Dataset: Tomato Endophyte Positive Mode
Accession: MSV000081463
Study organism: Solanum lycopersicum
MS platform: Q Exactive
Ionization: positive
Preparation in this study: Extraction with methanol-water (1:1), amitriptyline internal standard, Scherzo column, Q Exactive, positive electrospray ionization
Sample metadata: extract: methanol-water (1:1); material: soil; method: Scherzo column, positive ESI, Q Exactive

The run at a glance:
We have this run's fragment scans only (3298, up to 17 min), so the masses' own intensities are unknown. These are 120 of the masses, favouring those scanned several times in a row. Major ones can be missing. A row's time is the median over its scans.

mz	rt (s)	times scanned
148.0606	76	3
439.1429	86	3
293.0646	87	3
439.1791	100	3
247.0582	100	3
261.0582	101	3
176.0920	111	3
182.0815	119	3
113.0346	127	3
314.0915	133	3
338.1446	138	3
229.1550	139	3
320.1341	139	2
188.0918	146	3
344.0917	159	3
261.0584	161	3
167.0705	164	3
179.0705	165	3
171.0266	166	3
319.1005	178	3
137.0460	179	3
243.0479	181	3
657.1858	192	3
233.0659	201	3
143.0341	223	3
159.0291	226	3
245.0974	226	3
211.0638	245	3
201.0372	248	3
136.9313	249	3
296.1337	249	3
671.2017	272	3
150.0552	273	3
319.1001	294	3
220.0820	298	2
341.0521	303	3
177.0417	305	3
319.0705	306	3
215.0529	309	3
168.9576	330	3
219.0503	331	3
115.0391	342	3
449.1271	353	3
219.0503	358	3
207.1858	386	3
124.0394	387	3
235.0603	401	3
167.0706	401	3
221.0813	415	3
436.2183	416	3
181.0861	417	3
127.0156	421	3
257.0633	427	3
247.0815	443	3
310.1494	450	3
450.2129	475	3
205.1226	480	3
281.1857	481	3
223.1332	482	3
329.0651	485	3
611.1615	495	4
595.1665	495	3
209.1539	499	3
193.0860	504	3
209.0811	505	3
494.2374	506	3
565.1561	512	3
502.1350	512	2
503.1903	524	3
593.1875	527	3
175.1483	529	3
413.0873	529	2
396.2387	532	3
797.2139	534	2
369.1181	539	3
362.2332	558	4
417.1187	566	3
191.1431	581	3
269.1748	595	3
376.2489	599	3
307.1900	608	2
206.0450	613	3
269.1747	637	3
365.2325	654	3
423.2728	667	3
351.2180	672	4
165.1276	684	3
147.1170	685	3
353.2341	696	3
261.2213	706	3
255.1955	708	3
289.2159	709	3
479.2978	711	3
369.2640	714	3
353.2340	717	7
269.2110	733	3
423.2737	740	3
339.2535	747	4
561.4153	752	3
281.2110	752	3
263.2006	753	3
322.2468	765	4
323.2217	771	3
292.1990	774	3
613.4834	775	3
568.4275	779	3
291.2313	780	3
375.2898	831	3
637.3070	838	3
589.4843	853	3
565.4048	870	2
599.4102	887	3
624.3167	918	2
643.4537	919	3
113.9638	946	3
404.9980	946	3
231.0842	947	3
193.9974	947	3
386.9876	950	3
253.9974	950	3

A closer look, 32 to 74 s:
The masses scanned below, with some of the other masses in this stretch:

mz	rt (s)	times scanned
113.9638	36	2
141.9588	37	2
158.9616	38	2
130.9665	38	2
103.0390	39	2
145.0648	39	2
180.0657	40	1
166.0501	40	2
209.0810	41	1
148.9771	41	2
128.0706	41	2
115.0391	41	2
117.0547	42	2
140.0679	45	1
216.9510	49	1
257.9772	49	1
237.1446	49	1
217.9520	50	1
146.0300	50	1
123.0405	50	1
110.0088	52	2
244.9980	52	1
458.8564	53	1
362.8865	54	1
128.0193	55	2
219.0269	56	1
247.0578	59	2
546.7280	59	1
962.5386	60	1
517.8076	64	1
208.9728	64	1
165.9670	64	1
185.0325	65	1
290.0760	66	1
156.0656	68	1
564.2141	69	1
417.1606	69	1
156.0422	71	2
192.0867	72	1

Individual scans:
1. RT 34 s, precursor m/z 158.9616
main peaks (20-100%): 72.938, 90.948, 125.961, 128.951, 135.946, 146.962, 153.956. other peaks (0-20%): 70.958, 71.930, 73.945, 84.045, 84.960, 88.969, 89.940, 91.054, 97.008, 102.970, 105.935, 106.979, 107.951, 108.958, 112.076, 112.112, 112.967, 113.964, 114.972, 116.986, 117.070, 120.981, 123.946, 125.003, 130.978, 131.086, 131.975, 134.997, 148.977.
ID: Likely salt cluster ion.

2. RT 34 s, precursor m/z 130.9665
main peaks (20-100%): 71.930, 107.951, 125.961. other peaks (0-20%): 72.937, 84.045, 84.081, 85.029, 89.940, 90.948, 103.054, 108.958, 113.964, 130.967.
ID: Likely inorganic or metal-containing ion.

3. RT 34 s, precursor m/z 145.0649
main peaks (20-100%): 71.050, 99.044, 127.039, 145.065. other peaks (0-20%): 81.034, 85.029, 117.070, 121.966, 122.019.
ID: Ion formula probably C10H9O+. This spectrum alone may not be enough to confirm it. Some main peaks are unassigned, so the spectrum may be mixed.

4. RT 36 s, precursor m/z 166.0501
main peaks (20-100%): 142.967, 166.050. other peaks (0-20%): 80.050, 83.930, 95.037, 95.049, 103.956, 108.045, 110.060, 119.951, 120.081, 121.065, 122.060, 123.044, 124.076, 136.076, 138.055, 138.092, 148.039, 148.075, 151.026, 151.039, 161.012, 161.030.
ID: Likely formula C8H7NO3 ([M+H]+, ion C8H8NO3+).

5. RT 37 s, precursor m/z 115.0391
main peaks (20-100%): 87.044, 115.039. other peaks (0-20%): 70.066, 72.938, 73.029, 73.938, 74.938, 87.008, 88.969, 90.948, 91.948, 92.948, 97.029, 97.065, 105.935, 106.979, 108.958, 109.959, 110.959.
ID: Likely formula C5H6O3 ([M+H]+, ion C5H7O3+).

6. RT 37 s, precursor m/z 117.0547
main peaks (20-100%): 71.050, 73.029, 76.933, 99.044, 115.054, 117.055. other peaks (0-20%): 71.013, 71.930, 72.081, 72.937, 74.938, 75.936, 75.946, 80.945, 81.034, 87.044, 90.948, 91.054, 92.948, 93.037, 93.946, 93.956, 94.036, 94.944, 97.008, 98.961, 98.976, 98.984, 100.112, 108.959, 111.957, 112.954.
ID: Likely formula C5H8O3 ([M+H]+, ion C5H9O3+).
Peak formulas, by exact mass:
- 71.050 C4H7O+
- 73.029 C3H5O2+
- 81.034 C5H5O+
- 87.044 C4H7O2+
- 99.044 C5H7O2+
- 117.055 C5H9O3+ precursor

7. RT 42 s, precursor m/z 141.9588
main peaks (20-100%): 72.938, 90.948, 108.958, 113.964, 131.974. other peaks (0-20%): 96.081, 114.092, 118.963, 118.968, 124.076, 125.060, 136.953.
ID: Likely inorganic or metal-containing ion.

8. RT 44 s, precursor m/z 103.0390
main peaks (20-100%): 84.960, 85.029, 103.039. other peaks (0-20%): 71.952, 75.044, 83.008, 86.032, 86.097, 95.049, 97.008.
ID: Neutral losses: H2O to 85.029, CO to 75.044. Fragments with one fitting formula: 85.029 C4H5O2+, 75.044 C3H7O2+.

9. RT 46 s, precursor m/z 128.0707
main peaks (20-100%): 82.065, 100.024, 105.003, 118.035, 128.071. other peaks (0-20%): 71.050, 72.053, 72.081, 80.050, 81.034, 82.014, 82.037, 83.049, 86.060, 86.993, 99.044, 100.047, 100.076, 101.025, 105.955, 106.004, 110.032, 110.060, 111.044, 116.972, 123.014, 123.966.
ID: The ion is C6H10NO2+.

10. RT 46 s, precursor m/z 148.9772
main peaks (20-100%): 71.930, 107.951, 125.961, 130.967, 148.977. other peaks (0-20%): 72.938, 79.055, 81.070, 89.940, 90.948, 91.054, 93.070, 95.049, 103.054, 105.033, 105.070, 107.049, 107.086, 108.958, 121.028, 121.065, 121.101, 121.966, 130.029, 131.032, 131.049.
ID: Reads as iron adduct ion (FeC2H7NO3+).

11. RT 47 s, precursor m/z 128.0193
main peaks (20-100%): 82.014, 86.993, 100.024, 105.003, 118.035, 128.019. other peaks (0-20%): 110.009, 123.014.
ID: Reads as magnesium adduct ion (MgC3H6NO3+).

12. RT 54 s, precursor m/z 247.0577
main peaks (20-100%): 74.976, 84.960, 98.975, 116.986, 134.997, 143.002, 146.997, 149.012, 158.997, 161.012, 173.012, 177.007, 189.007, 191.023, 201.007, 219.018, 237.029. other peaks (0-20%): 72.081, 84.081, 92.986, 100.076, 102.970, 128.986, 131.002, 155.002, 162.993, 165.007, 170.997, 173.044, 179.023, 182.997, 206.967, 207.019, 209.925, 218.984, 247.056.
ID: Likely metal adduct ion.

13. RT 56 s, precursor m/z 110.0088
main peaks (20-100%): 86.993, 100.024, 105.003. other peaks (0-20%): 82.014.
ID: Reads as magnesium adduct ion (MgC3H4NO2+).

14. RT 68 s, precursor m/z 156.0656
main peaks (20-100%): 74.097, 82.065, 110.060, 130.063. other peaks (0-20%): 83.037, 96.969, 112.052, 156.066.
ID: Likely formula C7H9NO3 ([M+H]+, ion C7H10NO3+).
Peak formulas, by exact mass:
- 82.065 C5H8N+
- 110.060 C6H8NO+
- 156.066 C7H10NO3+ precursor
Candidates for C7H9NO3 [M+H]+, with the chance of each:
- 2-(furan-2-ylamino)propanoic acid, CC(Nc1ccco1)C(=O)O 24%
- other 76%

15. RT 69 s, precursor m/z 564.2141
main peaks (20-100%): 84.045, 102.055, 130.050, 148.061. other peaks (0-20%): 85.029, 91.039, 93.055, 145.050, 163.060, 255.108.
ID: Fragments with one fitting formula: 130.050 C5H8NO3+, 102.055 C4H8NO2+, 93.055 C3H9O3+, 84.045 C4H6NO+. Commonly read as 84.045 (glutamate or glutamine fragment), though other structures fit.

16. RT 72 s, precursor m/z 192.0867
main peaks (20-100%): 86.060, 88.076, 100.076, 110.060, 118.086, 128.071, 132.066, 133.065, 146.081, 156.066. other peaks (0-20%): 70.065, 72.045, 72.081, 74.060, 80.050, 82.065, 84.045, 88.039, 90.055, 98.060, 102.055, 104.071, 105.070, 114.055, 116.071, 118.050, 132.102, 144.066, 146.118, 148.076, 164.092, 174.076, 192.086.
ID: [M+H]+ of C7H13NO5; best candidate, uncertain: CC(NC(C(=O)O)C(C)O)C(=O)O.
Peak formulas, by exact mass:
- 70.065 C4H8N+
- 72.045 C3H6NO+
- 82.065 C5H8N+
- 84.045 C4H6NO+
- 86.060 C4H8NO+
- 88.039 C3H6NO2+
- 88.076 C4H10NO+
- 98.060 C5H8NO+
- 100.076 C5H10NO+
- 102.055 C4H8NO2+
- 110.060 C6H8NO+
- 114.055 C5H8NO2+
- 118.050 C4H8NO3+
- 118.086 C5H12NO2+
- 128.071 C6H10NO2+
- 132.066 C5H10NO3+
- 146.081 C6H12NO3+
- 156.066 C7H10NO3+
- 174.076 C7H12NO4+
- 192.086 C7H14NO5+ precursor
Candidates for C7H13NO5 [M+H]+, with the chance of each:
- CC(NC(C(=O)O)C(C)O)C(=O)O 51%
- CCC(NC(CO)C(=O)O)C(=O)O 14%
- other 35%

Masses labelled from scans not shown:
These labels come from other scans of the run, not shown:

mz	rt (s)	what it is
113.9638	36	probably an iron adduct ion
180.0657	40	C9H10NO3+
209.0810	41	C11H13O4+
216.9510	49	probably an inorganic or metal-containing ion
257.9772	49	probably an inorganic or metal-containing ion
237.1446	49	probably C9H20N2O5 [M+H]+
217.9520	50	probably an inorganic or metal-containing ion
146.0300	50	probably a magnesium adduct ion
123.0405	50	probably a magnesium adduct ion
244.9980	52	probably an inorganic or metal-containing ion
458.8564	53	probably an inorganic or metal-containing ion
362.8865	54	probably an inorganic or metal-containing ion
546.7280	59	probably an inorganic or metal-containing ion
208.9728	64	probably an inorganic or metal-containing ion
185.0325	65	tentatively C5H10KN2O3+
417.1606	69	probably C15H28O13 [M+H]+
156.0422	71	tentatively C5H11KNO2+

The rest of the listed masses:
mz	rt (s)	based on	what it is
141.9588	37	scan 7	probably an inorganic or metal-containing ion
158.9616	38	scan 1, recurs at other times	probably a salt cluster ion (perhaps background, or a peak's tail)
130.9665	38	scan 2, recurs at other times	probably an inorganic or metal-containing ion (perhaps background, or a peak's tail)
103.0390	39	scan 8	unlabelled
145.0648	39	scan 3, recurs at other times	tentatively C10H9O+ (the spectrum may be mixed) (perhaps background, or a peak's tail)
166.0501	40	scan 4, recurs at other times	probably C8H7NO3 [M+H]+ (perhaps background, or a peak's tail)
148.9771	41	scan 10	probably an iron adduct ion
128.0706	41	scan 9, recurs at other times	probably C6H10NO2+ (perhaps background, or a peak's tail)
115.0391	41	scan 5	probably C5H6O3 [M+H]+
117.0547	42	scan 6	probably C5H8O3 [M+H]+
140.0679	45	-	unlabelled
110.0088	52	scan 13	probably a magnesium adduct ion
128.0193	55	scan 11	probably a magnesium adduct ion
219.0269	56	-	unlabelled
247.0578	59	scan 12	probably a metal adduct ion
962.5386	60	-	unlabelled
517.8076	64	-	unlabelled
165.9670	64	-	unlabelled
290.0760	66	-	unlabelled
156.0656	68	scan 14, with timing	probably [M+H-2H2O]+ of the molecule that gives 192.0867 (tentatively CC(NC(C(=O)O)C(C)O)C(=O)O)
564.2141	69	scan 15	unlabelled
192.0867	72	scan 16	tentatively CC(NC(C(=O)O)C(C)O)C(=O)O, C7H13NO5 [M+H]+

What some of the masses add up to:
- At 72 s, 2 masses probably come from one molecule, tentatively CC(NC(C(=O)O)C(C)O)C(=O)O (C7H13NO5): 192.0867 [M+H]+ and 156.0656 [M+H-2H2O]+.